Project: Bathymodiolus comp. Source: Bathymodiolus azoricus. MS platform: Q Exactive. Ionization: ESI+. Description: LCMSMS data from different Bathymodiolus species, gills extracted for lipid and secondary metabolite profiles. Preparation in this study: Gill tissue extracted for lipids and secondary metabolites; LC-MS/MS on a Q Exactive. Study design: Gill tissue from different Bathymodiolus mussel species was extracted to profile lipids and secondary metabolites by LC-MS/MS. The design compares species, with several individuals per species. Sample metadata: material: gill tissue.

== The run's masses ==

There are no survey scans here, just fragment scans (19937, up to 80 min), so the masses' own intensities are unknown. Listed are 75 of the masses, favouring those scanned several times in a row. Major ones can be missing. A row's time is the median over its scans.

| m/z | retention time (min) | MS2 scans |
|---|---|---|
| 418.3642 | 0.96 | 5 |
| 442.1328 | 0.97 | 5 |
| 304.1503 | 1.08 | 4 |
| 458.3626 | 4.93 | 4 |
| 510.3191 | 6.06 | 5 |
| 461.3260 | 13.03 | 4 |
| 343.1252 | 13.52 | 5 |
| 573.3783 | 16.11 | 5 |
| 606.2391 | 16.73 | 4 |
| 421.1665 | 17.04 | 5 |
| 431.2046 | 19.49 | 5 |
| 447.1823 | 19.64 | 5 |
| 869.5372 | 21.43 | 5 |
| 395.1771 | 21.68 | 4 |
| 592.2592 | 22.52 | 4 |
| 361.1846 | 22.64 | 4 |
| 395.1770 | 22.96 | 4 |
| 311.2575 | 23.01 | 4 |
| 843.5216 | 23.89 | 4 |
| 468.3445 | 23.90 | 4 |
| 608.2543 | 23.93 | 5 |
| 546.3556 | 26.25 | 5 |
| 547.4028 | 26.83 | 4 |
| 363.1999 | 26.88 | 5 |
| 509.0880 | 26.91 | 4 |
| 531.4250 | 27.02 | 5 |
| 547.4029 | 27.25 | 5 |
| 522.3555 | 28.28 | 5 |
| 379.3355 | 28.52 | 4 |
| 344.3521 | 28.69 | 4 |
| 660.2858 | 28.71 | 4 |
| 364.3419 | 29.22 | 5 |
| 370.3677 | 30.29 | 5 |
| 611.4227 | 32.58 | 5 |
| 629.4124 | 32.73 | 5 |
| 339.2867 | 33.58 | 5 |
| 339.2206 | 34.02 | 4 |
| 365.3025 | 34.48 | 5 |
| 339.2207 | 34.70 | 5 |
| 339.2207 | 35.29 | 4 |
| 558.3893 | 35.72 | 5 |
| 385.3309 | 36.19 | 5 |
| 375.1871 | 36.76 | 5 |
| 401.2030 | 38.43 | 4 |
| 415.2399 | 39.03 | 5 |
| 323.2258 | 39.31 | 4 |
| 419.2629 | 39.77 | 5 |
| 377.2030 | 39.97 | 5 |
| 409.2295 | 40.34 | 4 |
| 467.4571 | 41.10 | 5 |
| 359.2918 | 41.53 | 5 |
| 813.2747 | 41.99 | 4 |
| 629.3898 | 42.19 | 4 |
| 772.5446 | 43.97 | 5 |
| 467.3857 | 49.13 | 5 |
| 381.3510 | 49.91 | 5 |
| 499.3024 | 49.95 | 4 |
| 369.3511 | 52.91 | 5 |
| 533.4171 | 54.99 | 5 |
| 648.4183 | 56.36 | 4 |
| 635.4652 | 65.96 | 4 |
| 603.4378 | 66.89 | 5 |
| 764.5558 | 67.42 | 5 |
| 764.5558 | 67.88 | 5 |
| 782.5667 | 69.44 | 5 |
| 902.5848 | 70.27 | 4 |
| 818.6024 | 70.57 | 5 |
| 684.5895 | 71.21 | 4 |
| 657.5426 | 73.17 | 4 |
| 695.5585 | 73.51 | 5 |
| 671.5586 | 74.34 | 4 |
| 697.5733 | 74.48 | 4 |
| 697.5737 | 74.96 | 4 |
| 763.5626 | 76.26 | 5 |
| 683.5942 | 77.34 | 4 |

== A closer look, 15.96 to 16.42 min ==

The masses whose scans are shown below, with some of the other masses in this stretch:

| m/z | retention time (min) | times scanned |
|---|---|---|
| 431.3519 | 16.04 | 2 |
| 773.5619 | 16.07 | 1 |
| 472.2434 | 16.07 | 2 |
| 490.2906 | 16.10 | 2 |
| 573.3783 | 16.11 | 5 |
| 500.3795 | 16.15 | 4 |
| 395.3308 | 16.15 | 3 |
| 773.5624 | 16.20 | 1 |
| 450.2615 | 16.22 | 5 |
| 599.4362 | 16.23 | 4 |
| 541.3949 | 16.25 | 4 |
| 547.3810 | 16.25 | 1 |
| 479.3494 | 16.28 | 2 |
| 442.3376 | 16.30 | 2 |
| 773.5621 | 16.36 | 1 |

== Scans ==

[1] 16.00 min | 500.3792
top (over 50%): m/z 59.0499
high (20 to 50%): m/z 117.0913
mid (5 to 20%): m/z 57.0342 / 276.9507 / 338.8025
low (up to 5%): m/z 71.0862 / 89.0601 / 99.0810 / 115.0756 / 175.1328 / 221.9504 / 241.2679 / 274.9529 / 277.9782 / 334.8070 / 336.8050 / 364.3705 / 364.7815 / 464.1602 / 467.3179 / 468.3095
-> PPG (8), CC(O)COC(C)COC(C)COC(C)COC(C)COC(C)COC(C)COC(C)CO or a close isomer (C24H50O9, [M+NH4]+). Class: Organooxygen compounds.
Fragment ions:
- m/z 57.0342 C3H5O+
- m/z 59.0499 C3H7O+
- m/z 117.0913 C6H13O2+
Ranked candidates for C24H50O9 [M+NH4]+:
- PPG (8), CC(O)COC(C)COC(C)COC(C)COC(C)COC(C)COC(C)COC(C)CO, p=0.40
- CC(O)COC(C)COC(C)COC(C)COCC(C)OCC(C)OCC(C)OCC(C)O, p=0.10
- other, p=0.50

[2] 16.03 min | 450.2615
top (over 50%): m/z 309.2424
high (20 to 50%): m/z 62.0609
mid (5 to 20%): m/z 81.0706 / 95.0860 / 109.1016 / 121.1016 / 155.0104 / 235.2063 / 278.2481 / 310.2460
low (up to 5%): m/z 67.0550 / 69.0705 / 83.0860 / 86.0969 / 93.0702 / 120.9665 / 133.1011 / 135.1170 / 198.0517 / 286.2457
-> [M+H]+ of LPE 16:2, C21H40NO7P (rule-based lipid annotation). Double-bond position and branching are not determined.
Fragment ions:
- m/z 62.0609 C2H8NO+
- m/z 69.0705 C5H9+
- m/z 81.0706 C6H9+
- m/z 95.0860 C7H11+
- m/z 109.1016 C8H13+
- m/z 121.1016 C9H13+
- m/z 155.0104 C3H8O5P+
- m/z 235.2063 C16H27O+
- m/z 278.2481 C18H32NO+
- m/z 309.2424 C19H33O3+

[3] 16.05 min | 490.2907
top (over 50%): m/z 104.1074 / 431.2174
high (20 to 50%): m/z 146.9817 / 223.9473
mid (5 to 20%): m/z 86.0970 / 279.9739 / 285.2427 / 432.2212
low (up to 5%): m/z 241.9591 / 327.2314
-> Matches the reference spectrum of LPC 14:0: C22H46NO7P, ion [M+Na]+. The spectrum gives chain length, not branching or attachment site.
Fragment ions:
- m/z 86.0970 C5H12N+
- m/z 104.1074 C5H14NO+
- m/z 146.9817 C2H5NaO4P+
- m/z 285.2427 C17H33O3+
- m/z 431.2174 C19H37NaO7P+ (loss of C3H9N)

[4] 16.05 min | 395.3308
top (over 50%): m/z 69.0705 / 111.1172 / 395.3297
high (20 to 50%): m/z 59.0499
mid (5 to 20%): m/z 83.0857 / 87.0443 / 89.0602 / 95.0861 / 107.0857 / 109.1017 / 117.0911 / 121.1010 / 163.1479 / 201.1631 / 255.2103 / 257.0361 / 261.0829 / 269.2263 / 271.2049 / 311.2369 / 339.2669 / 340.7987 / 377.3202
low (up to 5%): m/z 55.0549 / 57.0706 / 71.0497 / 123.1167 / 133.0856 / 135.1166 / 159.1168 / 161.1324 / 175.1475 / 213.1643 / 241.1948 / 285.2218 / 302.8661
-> Ion formula probably C28H43O+.
Fragment ions:
- m/z 55.0549 C4H7+
- m/z 57.0706 C4H9+
- m/z 59.0499 C3H7O+
- m/z 69.0705 C5H9+
- m/z 71.0497 C4H7O+
- m/z 83.0857 C6H11+
- m/z 95.0861 C7H11+
- m/z 107.0857 C8H11+
- m/z 109.1017 C8H13+
- m/z 111.1172 C8H15+
- m/z 121.1010 C9H13+
- m/z 123.1167 C9H15+
- m/z 135.1166 C10H15+
- m/z 159.1168 C12H15+
- m/z 161.1324 C12H17+
- m/z 163.1479 C12H19+
- m/z 213.1643 C16H21+
- m/z 241.1948 C18H25+
- m/z 269.2263 C20H29+
- m/z 285.2218 C20H29O+
- m/z 311.2369 C22H31O+ (loss of C6H12)
- m/z 377.3202 C28H41+ (loss of H2O)
- m/z 395.3297 precursor

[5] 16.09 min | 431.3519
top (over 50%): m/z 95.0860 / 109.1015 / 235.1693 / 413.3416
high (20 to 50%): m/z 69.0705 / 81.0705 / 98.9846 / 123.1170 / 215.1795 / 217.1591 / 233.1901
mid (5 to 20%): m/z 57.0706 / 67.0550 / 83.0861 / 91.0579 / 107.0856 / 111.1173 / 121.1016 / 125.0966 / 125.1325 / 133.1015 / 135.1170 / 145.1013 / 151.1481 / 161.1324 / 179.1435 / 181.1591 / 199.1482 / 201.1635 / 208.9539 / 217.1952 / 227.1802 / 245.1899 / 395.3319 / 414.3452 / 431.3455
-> Ion formula C28H47O3+; adduct and structure open.
Fragment ions:
- m/z 57.0706 C4H9+
- m/z 67.0550 C5H7+
- m/z 69.0705 C5H9+
- m/z 81.0705 C6H9+
- m/z 83.0861 C6H11+
- m/z 95.0860 C7H11+
- m/z 107.0856 C8H11+
- m/z 109.1015 C8H13+
- m/z 111.1173 C8H15+
- m/z 121.1016 C9H13+
- m/z 123.1170 C9H15+
- m/z 125.0966 C8H13O+
- m/z 125.1325 C9H17+
- m/z 133.1015 C10H13+
- m/z 135.1170 C10H15+
- m/z 145.1013 C11H13+
- m/z 151.1481 C11H19+
- m/z 161.1324 C12H17+
- m/z 179.1435 C12H19O+
- m/z 181.1591 C12H21O+
- m/z 199.1482 C15H19+
- m/z 201.1635 C15H21+
- m/z 215.1795 C16H23+
- m/z 217.1591 C15H21O+
- m/z 217.1952 C16H25+
- m/z 227.1802 C17H23+
- m/z 233.1901 C16H25O+
- m/z 235.1693 C15H23O2+
- m/z 245.1899 C17H25O+
- m/z 395.3319 C28H43O+ (loss of 2 H2O)
- m/z 413.3416 C28H45O2+ (loss of H2O)

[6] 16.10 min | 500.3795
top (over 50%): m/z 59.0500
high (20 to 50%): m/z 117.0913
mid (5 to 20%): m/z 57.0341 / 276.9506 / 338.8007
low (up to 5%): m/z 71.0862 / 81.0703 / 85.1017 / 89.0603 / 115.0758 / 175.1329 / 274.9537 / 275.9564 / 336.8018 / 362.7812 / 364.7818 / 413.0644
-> PPG (8), CC(O)COC(C)COC(C)COC(C)COC(C)COC(C)COC(C)COC(C)CO or a close isomer (C24H50O9, [M+NH4]+).
Fragment ions:
- m/z 57.0341 C3H5O+
- m/z 59.0500 C3H7O+
- m/z 117.0913 C6H13O2+
- m/z 175.1329 C9H19O3+
Ranked candidates for C24H50O9 [M+NH4]+:
- PPG (8), CC(O)COC(C)COC(C)COC(C)COC(C)COC(C)COC(C)COC(C)CO, p=0.40
- CC(O)COC(C)COC(C)COC(C)COCC(C)OCC(C)OCC(C)OCC(C)O, p=0.10
- other, p=0.50

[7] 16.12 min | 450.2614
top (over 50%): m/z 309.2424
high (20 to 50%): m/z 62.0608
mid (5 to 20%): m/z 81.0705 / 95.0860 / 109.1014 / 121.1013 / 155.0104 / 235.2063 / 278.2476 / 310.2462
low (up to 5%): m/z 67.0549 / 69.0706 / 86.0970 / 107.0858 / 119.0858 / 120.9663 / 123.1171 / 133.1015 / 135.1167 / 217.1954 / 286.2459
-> LPE 16:2, C21H40NO7P, [M+H]+; lysophosphatidylethanolamine by its class-specific fragments.
Fragment ions:
- m/z 62.0608 C2H8NO+
- m/z 69.0706 C5H9+
- m/z 81.0705 C6H9+
- m/z 95.0860 C7H11+
- m/z 109.1014 C8H13+
- m/z 121.1013 C9H13+
- m/z 155.0104 C3H8O5P+
- m/z 217.1954 C16H25+
- m/z 235.2063 C16H27O+
- m/z 278.2476 C18H32NO+
- m/z 309.2424 C19H33O3+

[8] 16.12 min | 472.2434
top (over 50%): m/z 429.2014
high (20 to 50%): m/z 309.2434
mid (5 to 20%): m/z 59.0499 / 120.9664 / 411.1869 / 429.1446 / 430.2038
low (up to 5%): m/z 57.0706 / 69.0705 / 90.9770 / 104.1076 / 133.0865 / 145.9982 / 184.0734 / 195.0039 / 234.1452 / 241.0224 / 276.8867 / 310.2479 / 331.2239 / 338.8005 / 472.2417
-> Tentatively the lipid LPE 16:2 (C21H40NO7P, [M+Na]+).
Fragment ions:
- m/z 59.0499 C3H7O+
- m/z 309.2434 C19H33O3+
- m/z 429.2014 C19H35NaO7P+ (loss of C2H5N)
- m/z 472.2417 precursor

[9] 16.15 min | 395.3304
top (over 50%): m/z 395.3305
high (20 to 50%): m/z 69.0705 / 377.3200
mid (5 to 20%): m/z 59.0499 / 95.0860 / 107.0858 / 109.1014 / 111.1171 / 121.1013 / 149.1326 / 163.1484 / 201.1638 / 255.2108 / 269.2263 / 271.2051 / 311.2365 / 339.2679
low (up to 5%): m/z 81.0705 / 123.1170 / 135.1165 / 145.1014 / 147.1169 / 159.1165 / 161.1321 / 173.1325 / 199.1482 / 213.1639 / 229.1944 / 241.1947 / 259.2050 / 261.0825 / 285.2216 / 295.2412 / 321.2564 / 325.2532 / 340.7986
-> Ion formula probably C28H43O+.
Fragment ions:
- m/z 59.0499 C3H7O+
- m/z 69.0705 C5H9+
- m/z 81.0705 C6H9+
- m/z 95.0860 C7H11+
- m/z 107.0858 C8H11+
- m/z 109.1014 C8H13+
- m/z 111.1171 C8H15+
- m/z 121.1013 C9H13+
- m/z 123.1170 C9H15+
- m/z 135.1165 C10H15+
- m/z 145.1014 C11H13+
- m/z 147.1169 C11H15+
- m/z 149.1326 C11H17+
- m/z 159.1165 C12H15+
- m/z 161.1321 C12H17+
- m/z 163.1484 C12H19+
- m/z 173.1325 C13H17+
- m/z 199.1482 C15H19+
- m/z 201.1638 C15H21+
- m/z 213.1639 C16H21+
- m/z 255.2108 C19H27+
- m/z 269.2263 C20H29+
- m/z 285.2216 C20H29O+
- m/z 325.2532 C23H33O+ (loss of C5H10)
- m/z 377.3200 C28H41+ (loss of H2O)
- m/z 395.3305 precursor

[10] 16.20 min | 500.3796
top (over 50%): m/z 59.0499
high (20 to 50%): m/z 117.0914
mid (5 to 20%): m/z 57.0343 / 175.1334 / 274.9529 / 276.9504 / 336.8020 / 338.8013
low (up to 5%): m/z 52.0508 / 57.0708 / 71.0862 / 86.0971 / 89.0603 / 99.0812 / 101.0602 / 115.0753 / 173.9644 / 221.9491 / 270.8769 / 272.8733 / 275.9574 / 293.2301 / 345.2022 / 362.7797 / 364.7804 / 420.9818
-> PPG (8), CC(O)COC(C)COC(C)COC(C)COC(C)COC(C)COC(C)COC(C)CO or a close isomer (C24H50O9, [M+NH4]+).
Fragment ions:
- m/z 57.0343 C3H5O+
- m/z 59.0499 C3H7O+
- m/z 117.0914 C6H13O2+
- m/z 175.1334 C9H19O3+
Ranked candidates for C24H50O9 [M+NH4]+:
- PPG (8), CC(O)COC(C)COC(C)COC(C)COC(C)COC(C)COC(C)COC(C)CO, p=0.40
- CC(O)COC(C)COC(C)COC(C)COCC(C)OCC(C)OCC(C)OCC(C)O, p=0.10
- other, p=0.50

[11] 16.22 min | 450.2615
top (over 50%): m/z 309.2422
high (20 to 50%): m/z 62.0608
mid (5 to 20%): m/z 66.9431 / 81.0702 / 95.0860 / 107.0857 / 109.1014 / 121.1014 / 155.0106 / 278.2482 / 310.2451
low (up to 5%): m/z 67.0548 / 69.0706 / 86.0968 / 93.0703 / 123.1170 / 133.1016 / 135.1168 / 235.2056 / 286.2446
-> Level 3: LPE 16:2 | C21H40NO7P | [M+H]+. The chain is known only by its carbons and double bonds.
Fragment ions:
- m/z 62.0608 C2H8NO+
- m/z 67.0548 C5H7+
- m/z 69.0706 C5H9+
- m/z 81.0702 C6H9+
- m/z 93.0703 C7H9+
- m/z 95.0860 C7H11+
- m/z 107.0857 C8H11+
- m/z 109.1014 C8H13+
- m/z 121.1014 C9H13+
- m/z 135.1168 C10H15+
- m/z 155.0106 C3H8O5P+
- m/z 278.2482 C18H32NO+
- m/z 309.2422 C19H33O3+

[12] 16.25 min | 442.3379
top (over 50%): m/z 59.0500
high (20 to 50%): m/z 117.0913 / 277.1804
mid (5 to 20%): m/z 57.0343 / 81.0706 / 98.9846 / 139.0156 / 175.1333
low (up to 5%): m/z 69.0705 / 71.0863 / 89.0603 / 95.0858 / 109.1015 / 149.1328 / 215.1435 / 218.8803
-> Likely PPG (7), CC(O)COC(C)COC(C)COC(C)COC(C)COC(C)COC(C)CO or a close isomer (C21H44O8, [M+NH4]+). Class: Organooxygen compounds.
Fragment ions:
- m/z 57.0343 C3H5O+
- m/z 59.0500 C3H7O+
- m/z 81.0706 C6H9+
- m/z 117.0913 C6H13O2+
- m/z 175.1333 C9H19O3+
Ranked candidates for C21H44O8 [M+NH4]+:
- PPG (7), CC(O)COC(C)COC(C)COC(C)COC(C)COC(C)COC(C)CO, p=0.33
- CC(O)COCC(C)OCC(C)OCC(C)OCC(C)OCC(C)OCC(C)O, p=0.06
- other, p=0.61

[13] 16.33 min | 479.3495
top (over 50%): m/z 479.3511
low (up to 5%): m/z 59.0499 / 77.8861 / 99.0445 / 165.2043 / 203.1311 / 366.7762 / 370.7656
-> [M+Na]+ of C30H48O3; best candidate, uncertain: Betulinic Acid, C=C(C)C1CCC2(C(=O)O)CCC3(C)C(CCC4C5(C)CCC(O)C(C)(C)C5CCC43C)C12.

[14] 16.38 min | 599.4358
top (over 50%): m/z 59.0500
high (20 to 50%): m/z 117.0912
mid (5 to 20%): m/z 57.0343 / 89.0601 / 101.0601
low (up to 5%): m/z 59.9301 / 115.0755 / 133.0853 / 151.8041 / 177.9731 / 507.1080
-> [M+H]+ of C30H62O11; a weak lead is CC(O)COC(C)COC(C)COC(C)COC(C)COCC(C)OCC(C)OCC(C)OCC(C)OCC(C)O or something close to it. Class: Organooxygen compounds.
Fragment ions:
- m/z 57.0343 C3H5O+
- m/z 59.0500 C3H7O+
- m/z 89.0601 C4H9O2+
- m/z 101.0601 C5H9O2+
- m/z 117.0912 C6H13O2+

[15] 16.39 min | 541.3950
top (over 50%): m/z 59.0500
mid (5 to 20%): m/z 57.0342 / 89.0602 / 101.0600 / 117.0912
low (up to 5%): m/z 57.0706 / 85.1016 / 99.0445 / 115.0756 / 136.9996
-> Likely PPG (9), CC(O)COC(C)COC(C)COC(C)COC(C)COC(C)COC(C)COC(C)COC(C)CO (C27H56O10, [M+H]+). Class: Organooxygen compounds.
Fragment ions:
- m/z 57.0342 C3H5O+
- m/z 59.0500 C3H7O+
- m/z 89.0602 C4H9O2+ (piece *COC(C)CO)
- m/z 101.0600 C5H9O2+
- m/z 117.0912 C6H13O2+
Ranked candidates for C27H56O10 [M+H]+:
- PPG (9), CC(O)COC(C)COC(C)COC(C)COC(C)COC(C)COC(C)COC(C)COC(C)CO, p=0.70
- other, p=0.30

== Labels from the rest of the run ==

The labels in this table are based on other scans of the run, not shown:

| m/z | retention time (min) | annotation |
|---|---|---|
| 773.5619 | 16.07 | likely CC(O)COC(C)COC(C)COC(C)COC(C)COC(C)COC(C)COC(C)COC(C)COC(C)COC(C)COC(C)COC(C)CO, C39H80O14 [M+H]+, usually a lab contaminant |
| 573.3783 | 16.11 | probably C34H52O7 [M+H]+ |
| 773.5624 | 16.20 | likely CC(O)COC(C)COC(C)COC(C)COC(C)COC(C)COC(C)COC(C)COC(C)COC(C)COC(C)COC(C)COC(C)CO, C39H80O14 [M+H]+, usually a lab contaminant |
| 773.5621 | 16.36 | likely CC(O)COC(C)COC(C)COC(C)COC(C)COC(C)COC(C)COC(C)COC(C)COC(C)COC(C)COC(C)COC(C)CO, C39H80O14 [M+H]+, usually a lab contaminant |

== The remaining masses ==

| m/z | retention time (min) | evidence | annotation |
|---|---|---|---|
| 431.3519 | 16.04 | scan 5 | C28H47O3+ |
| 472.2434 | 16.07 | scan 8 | tentatively LPE 16:2, C21H40NO7P [M+Na]+ |
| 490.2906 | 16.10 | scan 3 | putatively LPC 14:0, C22H46NO7P [M+Na]+ |
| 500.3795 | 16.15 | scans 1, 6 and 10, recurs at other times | PPG (8) or an isomer, C24H50O9 [M+NH4]+, usually a lab contaminant (perhaps background, or a peak's tail) |
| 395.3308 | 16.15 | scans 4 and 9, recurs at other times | tentatively C28H43O+ (perhaps background, or a peak's tail) |
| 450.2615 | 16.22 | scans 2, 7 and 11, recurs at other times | LPE 16:2, C21H40NO7P [M+H]+ (perhaps background, or a peak's tail) |
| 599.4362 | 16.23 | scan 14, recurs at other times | tentatively CC(O)COC(C)COC(C)COC(C)COC(C)COCC(C)OCC(C)OCC(C)OCC(C)OCC(C)O or an isomer, C30H62O11 [M+H]+, usually a lab contaminant (perhaps background, or a peak's tail) |
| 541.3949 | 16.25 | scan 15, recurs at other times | likely PPG (9), C27H56O10 [M+H]+, usually a lab contaminant (perhaps background, or a peak's tail) |
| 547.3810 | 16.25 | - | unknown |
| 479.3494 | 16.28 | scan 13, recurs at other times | tentatively Betulinic Acid, C30H48O3 [M+Na]+ (perhaps background, or a peak's tail) |
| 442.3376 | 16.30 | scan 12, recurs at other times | likely PPG (7) or an isomer, C21H44O8 [M+NH4]+, usually a lab contaminant (perhaps background, or a peak's tail) |